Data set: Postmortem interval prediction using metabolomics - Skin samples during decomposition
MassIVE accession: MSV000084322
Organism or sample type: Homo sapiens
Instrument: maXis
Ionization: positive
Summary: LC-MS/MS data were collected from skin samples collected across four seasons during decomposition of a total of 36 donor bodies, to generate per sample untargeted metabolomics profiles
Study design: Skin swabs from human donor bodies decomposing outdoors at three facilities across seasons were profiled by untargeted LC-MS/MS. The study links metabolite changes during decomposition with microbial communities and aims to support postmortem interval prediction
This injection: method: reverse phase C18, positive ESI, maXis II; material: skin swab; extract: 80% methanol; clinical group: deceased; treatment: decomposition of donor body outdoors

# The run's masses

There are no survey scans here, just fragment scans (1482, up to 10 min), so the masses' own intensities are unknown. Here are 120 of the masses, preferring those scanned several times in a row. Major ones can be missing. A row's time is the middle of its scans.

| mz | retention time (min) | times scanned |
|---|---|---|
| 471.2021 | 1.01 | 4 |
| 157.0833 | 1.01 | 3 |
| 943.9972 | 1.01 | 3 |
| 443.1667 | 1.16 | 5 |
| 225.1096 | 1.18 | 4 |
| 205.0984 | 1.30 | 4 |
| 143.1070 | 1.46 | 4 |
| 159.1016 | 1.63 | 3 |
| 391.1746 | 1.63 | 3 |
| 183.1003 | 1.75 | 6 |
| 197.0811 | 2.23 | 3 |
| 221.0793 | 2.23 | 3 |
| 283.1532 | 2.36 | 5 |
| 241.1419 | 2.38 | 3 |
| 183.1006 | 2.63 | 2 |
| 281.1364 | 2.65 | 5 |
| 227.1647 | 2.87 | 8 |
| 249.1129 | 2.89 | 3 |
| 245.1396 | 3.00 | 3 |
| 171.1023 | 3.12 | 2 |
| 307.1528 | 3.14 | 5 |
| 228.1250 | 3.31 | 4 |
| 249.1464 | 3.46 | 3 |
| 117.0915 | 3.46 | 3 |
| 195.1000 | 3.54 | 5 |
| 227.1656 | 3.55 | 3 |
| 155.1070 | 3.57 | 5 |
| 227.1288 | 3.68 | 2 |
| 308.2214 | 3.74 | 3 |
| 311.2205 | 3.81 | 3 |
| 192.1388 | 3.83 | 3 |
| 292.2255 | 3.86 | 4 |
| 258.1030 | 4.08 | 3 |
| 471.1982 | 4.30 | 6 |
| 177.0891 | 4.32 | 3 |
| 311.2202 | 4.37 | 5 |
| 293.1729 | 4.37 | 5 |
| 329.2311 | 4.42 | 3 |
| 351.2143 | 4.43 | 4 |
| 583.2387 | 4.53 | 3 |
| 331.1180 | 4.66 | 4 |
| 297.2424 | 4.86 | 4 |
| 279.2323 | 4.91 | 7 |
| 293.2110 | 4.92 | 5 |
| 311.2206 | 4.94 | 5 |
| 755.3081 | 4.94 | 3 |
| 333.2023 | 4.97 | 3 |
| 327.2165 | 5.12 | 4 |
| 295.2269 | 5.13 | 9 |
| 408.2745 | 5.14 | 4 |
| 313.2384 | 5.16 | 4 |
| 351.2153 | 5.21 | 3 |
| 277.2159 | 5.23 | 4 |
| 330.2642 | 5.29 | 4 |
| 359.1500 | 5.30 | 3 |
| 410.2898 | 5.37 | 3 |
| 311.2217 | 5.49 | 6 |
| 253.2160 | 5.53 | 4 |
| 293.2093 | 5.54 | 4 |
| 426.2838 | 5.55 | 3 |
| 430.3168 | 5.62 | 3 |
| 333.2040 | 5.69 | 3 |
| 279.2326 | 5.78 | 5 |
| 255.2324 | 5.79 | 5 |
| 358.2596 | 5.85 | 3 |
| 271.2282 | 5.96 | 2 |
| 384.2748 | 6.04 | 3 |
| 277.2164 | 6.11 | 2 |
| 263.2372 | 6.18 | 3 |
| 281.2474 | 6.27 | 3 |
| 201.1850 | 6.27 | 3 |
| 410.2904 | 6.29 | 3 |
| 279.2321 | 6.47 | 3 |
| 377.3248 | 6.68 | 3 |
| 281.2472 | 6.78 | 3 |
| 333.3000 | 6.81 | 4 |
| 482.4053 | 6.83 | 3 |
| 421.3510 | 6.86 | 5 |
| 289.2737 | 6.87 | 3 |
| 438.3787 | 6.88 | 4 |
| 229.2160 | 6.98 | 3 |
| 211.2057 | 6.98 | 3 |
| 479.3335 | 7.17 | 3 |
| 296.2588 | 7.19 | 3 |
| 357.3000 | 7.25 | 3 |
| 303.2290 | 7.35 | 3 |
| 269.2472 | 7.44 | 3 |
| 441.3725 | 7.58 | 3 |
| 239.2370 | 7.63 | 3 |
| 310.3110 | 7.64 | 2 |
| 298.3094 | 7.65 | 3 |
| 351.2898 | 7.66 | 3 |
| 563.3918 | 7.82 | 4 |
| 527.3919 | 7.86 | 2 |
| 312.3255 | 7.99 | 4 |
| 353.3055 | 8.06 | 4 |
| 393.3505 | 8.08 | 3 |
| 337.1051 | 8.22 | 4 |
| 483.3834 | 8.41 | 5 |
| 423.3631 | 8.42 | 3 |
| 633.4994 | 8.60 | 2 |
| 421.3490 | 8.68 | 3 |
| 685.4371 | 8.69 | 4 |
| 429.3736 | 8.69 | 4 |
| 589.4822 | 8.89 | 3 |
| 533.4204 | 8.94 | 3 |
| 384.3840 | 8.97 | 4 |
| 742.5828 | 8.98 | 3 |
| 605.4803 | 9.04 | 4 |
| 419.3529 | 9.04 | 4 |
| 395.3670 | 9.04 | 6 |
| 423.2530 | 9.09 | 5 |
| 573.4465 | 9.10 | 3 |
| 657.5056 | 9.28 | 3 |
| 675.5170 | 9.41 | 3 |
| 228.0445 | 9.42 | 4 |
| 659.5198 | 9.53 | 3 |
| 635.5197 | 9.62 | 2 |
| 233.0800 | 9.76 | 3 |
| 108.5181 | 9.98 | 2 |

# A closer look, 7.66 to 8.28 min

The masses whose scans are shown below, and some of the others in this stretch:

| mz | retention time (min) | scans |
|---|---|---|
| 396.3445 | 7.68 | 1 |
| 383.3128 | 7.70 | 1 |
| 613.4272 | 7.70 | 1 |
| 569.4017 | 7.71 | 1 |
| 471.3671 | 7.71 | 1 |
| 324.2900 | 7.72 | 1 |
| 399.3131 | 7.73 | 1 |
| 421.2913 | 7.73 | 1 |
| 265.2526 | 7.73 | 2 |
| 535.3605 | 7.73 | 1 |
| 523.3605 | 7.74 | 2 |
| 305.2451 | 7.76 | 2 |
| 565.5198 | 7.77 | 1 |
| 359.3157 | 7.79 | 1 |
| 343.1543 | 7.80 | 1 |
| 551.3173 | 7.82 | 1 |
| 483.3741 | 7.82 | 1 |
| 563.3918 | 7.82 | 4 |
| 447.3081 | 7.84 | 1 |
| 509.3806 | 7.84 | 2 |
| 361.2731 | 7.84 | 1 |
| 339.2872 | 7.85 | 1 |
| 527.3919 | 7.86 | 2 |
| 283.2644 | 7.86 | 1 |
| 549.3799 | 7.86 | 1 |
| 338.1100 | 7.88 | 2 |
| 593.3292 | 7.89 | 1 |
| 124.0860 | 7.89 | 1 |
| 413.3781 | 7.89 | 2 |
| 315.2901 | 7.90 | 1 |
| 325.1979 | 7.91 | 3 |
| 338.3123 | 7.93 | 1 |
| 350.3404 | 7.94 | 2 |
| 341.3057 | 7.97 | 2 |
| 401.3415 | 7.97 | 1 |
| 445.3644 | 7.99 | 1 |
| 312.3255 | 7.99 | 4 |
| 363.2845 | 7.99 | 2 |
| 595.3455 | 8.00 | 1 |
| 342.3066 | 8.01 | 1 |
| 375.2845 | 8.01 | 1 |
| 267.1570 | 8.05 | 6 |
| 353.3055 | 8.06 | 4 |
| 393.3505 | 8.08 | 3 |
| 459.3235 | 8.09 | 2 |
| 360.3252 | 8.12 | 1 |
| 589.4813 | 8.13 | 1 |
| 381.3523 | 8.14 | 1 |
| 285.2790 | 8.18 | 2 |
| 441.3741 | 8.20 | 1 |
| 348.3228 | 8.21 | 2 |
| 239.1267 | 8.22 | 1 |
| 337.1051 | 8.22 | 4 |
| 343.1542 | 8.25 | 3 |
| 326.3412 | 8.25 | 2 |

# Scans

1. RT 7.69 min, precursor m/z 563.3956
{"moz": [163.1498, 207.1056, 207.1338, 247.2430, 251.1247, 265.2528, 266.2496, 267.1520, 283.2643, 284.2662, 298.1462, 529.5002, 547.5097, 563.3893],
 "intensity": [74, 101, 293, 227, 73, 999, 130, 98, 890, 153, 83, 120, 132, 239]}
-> Small ions: 163.1498 C12H19+. No confident formula. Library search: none.

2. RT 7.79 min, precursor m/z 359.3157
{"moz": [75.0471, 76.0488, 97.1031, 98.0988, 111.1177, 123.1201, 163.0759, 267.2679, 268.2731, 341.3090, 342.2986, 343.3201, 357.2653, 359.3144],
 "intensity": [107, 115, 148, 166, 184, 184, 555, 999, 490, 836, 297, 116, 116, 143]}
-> Losses from the precursor: H2O to 341.3090. Ion C21H43O4+, likely [M+H]+ of C21H42O4; structure open.

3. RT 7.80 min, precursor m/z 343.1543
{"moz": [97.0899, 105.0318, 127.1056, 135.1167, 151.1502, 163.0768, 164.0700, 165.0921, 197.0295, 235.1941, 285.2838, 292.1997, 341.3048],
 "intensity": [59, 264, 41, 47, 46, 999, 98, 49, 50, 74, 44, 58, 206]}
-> [M+H]+ of C20H22O5, probably Di(propylene glycol) dibenzoate, CC(COCC(C)OC(=O)c1ccccc1)OC(=O)c1ccccc1. This scan alone may not settle the call. Confidence 0.77.
Ranked candidates for C20H22O5 [M+H]+: Di(propylene glycol) dibenzoate, CC(COCC(C)OC(=O)c1ccccc1)OC(=O)c1ccccc1 (77%); 2-(2-benzoyloxypropoxy)propyl benzoate, CC(COC(=O)c1ccccc1)OCC(C)OC(=O)c1ccccc1 (3%); other (20%)

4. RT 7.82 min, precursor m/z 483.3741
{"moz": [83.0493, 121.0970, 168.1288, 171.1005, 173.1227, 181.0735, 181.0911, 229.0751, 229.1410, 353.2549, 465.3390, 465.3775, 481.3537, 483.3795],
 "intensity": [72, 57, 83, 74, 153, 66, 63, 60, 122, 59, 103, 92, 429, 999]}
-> Best ion formula, uncertain: C30H52NaO3+. Another ion of the same compound would help confirm this.

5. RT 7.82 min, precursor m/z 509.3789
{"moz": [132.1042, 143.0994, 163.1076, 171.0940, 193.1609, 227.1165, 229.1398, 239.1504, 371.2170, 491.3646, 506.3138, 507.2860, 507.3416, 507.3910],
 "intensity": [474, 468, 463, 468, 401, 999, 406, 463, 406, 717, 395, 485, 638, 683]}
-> Best ion formula, uncertain: C30H53O6+. This scan alone may not settle the call. Some main peaks are unassigned, so the spectrum may be mixed.

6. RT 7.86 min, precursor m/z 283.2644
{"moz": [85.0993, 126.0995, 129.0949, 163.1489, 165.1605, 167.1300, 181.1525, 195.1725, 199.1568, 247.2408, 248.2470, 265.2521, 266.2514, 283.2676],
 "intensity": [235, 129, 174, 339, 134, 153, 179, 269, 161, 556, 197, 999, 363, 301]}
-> Best ion formula, uncertain: C18H35O2+. Some main peaks are unassigned, so the spectrum may be mixed.

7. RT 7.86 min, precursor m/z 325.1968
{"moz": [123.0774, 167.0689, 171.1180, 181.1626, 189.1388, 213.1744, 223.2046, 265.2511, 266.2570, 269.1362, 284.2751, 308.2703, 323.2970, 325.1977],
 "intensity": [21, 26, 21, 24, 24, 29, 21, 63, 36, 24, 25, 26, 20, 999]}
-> Losses from the precursor: C4H8 to 269.1362. No confident formula. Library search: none.

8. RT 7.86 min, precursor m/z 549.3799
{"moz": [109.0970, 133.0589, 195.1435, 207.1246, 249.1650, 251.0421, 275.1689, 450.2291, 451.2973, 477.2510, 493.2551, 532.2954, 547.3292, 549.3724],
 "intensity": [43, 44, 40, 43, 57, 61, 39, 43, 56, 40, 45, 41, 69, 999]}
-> Ion formula C30H54NaO7+; adduct and structure open. Another ion of the same compound would help confirm this.

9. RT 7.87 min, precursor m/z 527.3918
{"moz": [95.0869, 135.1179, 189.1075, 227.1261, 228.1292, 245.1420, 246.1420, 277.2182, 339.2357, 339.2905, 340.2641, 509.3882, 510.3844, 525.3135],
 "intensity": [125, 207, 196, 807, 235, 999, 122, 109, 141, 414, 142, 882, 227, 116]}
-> Ion formula C30H55O7+; adduct and structure open. Confidence 0.98. Class: Glycerolipids.

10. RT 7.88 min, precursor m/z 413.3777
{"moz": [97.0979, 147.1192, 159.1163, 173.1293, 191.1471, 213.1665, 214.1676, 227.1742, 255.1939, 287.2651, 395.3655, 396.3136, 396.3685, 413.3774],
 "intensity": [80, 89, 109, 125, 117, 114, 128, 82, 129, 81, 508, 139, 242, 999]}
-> Losses from the precursor: H2O to 395.3655. Best ion formula, uncertain: C29H49O+.

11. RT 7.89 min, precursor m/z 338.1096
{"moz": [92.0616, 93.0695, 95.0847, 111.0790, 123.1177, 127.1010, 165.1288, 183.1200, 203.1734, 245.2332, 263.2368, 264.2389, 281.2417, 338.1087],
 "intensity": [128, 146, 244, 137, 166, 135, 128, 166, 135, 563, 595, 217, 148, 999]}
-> Small ions: 123.1177 C9H15+. No confident formula. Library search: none.

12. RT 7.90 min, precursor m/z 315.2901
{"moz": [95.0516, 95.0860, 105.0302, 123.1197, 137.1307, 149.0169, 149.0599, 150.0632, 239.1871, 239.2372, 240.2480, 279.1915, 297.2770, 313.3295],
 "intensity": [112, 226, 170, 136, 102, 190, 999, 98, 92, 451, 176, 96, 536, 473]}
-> Assigned ions: 297.2770 C19H37O2+, 239.2372 C16H31O+, 95.0860 C7H11+. Ion C19H39O3+, likely [M+H]+ of C19H38O3; structure open.

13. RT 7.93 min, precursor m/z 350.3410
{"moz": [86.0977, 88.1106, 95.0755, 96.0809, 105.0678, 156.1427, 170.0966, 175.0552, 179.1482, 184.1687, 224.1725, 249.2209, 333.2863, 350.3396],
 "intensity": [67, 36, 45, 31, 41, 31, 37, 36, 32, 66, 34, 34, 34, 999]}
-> Best ion formula, uncertain: C23H44NO+. This scan alone may not settle the call.

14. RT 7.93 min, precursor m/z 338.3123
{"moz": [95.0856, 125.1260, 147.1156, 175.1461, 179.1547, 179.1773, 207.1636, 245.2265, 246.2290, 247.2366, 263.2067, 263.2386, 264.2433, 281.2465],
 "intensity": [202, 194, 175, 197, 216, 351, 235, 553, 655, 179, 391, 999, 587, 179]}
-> No confident formula. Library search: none.

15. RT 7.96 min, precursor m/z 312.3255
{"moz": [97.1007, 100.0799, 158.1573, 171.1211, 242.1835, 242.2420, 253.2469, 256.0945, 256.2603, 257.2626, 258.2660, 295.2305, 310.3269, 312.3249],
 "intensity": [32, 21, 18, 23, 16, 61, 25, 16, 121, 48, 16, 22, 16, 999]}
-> Best ion formula, uncertain: C20H42NO+.

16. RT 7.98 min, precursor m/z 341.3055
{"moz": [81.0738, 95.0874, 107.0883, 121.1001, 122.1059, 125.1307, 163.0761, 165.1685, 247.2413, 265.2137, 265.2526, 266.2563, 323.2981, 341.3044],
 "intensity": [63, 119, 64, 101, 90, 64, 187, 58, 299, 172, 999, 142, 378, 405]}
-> Losses from the precursor: H2O to 323.2981. Assigned product ions: 323.2981 C21H39O2+, 265.2526 C18H33O+. Ion C21H41O3+, likely [M+H]+ of C21H40O3; structure open. Confidence 0.89. Class: Fatty Acyls.

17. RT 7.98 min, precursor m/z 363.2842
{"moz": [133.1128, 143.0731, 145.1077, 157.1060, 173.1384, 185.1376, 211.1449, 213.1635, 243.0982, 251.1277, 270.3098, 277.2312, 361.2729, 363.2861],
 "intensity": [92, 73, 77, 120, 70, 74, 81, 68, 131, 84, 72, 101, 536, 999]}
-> Best ion formula, uncertain: C21H40NaO3+. Another ion of the same compound would help confirm this.

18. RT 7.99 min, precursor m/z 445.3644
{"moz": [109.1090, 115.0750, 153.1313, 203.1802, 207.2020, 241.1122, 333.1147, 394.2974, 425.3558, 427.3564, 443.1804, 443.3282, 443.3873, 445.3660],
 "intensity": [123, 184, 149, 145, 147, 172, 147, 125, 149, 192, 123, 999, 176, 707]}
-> Losses from the precursor: H2O to 427.3564. Best ion formula, uncertain: C29H49O3+. This scan alone may not settle the call. Some main peaks are unassigned, so the spectrum may be mixed.

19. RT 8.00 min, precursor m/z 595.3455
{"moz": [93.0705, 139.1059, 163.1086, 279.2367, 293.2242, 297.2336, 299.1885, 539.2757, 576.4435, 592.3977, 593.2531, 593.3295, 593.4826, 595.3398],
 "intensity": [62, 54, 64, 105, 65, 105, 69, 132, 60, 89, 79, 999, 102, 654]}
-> Best ion formula, uncertain: C30H52NaO10+. Another ion of the same compound would help confirm this.

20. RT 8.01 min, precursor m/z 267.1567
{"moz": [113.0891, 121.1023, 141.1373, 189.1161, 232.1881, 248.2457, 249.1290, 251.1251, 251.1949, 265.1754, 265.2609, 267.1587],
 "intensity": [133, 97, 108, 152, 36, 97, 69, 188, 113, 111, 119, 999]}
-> Best ion formula, uncertain: C15H23O4+. This scan alone may not settle the call.

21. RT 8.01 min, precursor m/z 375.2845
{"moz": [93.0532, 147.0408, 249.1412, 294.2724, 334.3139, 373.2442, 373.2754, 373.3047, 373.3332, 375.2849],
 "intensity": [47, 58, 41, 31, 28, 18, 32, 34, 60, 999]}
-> Best ion formula, uncertain: C22H40NaO3+. Another ion of the same compound would help confirm this.

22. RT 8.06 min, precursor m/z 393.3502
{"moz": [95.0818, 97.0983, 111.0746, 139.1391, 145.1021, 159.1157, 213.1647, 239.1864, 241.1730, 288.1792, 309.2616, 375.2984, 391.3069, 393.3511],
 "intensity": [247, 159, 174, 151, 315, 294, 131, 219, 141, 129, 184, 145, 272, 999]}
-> Best ion formula, uncertain: C29H45+. This scan alone may not settle the call. Some main peaks are unassigned, so the spectrum may be mixed.

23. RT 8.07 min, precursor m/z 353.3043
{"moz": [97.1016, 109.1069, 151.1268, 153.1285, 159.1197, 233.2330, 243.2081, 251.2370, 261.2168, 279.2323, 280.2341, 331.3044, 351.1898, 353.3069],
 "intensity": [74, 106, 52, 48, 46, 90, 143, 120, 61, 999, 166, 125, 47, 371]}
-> Fragments: 279.2323 C18H31O2+, 251.2370 C17H31O+, 97.1016 C7H13+. Best ion formula, uncertain: C22H41O3+. Confidence 0.60.
Ranked candidates for C22H40O3 [M+H]+: tert-butyl 9-oxooctadec-10-enoate, CCCCCCCC=CC(=O)CCCCCCCC(=O)OC(C)(C)C (10%); 1-(1-butoxyethoxy)-14-methylbicyclo[9.4.0]pentadecan-12-one, CCCCOC(C)OC12CCCCCCCCCC1C(=O)CC(C)C2 (4%); other (86%)

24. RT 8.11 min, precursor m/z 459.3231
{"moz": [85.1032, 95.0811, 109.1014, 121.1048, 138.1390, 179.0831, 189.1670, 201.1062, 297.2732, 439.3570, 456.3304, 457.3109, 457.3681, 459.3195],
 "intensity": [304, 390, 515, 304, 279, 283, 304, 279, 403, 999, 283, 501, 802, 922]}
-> Losses from the precursor: C6H10O5 to 297.2732. No confident formula. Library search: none.

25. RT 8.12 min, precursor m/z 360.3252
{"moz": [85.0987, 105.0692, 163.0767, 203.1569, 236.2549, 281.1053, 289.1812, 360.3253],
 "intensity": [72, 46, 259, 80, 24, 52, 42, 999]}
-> Ion formula C24H42NO+; adduct and structure open. This scan alone may not settle the call.

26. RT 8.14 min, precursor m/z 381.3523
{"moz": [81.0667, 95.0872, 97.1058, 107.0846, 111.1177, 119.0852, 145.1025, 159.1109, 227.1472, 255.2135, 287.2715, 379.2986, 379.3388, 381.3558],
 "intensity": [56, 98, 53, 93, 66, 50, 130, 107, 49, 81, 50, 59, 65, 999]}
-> Best ion formula, uncertain: C28H45+. This scan alone may not settle the call.

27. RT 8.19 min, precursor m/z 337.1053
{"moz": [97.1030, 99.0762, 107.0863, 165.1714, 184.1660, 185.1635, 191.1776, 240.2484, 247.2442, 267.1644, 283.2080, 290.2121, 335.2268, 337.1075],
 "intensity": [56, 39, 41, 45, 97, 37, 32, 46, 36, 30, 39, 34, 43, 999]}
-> Best ion formula, uncertain: C18H18NaO5+. Another ion of the same compound would help confirm this.

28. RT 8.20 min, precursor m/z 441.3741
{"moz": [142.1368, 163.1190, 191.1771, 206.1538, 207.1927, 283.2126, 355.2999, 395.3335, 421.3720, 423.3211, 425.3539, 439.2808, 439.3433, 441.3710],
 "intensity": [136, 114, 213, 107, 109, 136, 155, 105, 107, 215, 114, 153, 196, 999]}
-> Losses from the precursor: C2H6O to 395.3335. Best ion formula, uncertain: C30H49O2+. This scan alone may not settle the call. Some main peaks are unassigned, so the spectrum may be mixed.

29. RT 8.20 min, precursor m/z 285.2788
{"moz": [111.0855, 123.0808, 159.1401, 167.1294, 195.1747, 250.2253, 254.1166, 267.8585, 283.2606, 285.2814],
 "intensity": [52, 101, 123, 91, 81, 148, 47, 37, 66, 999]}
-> Best ion formula, uncertain: C18H37O2+. This scan alone may not settle the call.

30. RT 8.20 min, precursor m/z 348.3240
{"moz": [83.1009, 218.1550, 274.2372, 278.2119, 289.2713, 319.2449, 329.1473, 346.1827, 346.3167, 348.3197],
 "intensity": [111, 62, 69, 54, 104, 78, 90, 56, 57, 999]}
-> Best ion formula, uncertain: C21H43NNaO+. Another ion of the same compound would help confirm this.

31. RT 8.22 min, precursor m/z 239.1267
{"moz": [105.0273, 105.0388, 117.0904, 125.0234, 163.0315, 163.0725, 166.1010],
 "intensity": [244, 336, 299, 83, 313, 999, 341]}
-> Best ion formula, uncertain: C13H19O4+. This scan alone may not settle the call. Some main peaks are unassigned, so the spectrum may be mixed.

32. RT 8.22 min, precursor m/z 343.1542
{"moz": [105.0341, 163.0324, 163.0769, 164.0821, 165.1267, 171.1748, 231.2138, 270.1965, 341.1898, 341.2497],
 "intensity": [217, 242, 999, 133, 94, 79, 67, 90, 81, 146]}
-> [M+H]+ of C20H22O5, probably Di(propylene glycol) dibenzoate, CC(COCC(C)OC(=O)c1ccccc1)OC(=O)c1ccccc1. This scan alone may not settle the call. Confidence 0.76.
Ranked candidates for C20H22O5 [M+H]+: Di(propylene glycol) dibenzoate, CC(COCC(C)OC(=O)c1ccccc1)OC(=O)c1ccccc1 (76%); 3-(3-benzoyloxypropoxy)propyl benzoate, O=C(OCCCOCCCOC(=O)c1ccccc1)c1ccccc1 (6%); 2-(2-benzoyloxypropoxy)propyl benzoate, CC(COC(=O)c1ccccc1)OCC(C)OC(=O)c1ccccc1 (6%); other (12%)

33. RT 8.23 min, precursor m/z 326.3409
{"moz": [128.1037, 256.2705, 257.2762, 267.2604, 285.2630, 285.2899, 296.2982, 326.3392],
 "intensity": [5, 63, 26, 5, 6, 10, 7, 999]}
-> Ion formula C21H44NO+; adduct and structure open. This scan alone may not settle the call.

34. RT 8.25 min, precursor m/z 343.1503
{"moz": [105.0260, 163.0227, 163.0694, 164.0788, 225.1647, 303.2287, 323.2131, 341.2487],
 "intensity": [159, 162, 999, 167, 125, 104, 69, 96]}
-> Best ion formula, uncertain: C20H23O5+. This scan alone may not settle the call. Some main peaks are unassigned, so the spectrum may be mixed.

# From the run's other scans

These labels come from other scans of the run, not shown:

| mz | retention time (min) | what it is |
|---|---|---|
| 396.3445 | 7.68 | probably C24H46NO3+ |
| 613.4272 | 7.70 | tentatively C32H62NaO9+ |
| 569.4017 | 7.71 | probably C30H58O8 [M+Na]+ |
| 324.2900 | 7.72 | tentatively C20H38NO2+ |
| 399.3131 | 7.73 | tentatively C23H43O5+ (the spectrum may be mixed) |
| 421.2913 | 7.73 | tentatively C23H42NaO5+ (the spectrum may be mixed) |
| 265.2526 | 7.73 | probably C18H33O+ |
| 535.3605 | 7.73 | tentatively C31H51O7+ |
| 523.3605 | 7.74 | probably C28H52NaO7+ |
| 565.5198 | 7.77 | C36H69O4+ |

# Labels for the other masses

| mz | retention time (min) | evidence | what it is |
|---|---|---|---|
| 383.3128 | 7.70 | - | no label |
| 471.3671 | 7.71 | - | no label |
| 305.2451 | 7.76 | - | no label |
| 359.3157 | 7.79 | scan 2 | probably C21H42O4 [M+H]+ |
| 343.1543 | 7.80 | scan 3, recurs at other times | likely Di(propylene glycol) dibenzoate, C20H22O5 [M+H]+, usually a lab contaminant (perhaps background, or a peak's tail) |
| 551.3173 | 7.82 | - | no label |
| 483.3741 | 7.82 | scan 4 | tentatively C30H52NaO3+ |
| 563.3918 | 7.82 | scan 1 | no label |
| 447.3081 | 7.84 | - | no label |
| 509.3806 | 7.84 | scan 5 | tentatively C30H53O6+ (the spectrum may be mixed) |
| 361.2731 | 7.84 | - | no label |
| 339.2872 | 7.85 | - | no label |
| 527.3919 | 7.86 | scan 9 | C30H55O7+ |
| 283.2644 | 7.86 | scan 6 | tentatively C18H35O2+ (the spectrum may be mixed) |
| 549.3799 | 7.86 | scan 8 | probably C30H54NaO7+ |
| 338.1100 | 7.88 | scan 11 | no label |
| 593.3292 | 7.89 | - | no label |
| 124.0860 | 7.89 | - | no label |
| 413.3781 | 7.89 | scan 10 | tentatively C29H49O+ |
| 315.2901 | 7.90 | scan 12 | probably C19H38O3 [M+H]+ |
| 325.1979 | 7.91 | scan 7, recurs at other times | no label (perhaps background, or a peak's tail) |
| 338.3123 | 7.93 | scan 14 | no label |
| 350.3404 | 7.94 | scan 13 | tentatively C23H44NO+ |
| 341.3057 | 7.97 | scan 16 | probably C21H40O3 [M+H]+ |
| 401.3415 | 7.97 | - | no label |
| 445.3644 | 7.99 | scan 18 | tentatively C29H49O3+ (the spectrum may be mixed) |
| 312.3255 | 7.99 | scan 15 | tentatively C20H42NO+ |
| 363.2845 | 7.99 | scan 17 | tentatively C21H40NaO3+ |
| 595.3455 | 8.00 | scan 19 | tentatively C30H52NaO10+ |
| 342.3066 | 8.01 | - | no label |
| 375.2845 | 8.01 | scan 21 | tentatively C22H40NaO3+ |
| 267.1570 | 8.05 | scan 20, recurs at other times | tentatively C15H23O4+ (perhaps background, or a peak's tail) |
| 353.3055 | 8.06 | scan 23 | tentatively C22H41O3+ |
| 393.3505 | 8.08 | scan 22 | tentatively C29H45+ (the spectrum may be mixed) |
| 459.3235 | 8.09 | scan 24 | no label |
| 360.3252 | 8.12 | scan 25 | probably C24H42NO+ |
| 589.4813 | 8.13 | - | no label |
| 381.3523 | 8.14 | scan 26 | tentatively C28H45+ |
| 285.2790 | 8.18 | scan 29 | tentatively C18H37O2+ |
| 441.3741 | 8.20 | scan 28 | tentatively C30H49O2+ (the spectrum may be mixed) |
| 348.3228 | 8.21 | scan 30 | tentatively C21H43NNaO+ |
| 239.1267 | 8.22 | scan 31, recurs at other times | tentatively C13H19O4+ (the spectrum may be mixed) (perhaps background, or a peak's tail) |
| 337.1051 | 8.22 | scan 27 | tentatively C18H18NaO5+ |
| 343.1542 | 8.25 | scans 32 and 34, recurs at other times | likely Di(propylene glycol) dibenzoate, C20H22O5 [M+H]+, usually a lab contaminant (perhaps background, or a peak's tail) |
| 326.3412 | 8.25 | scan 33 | probably C21H44NO+ |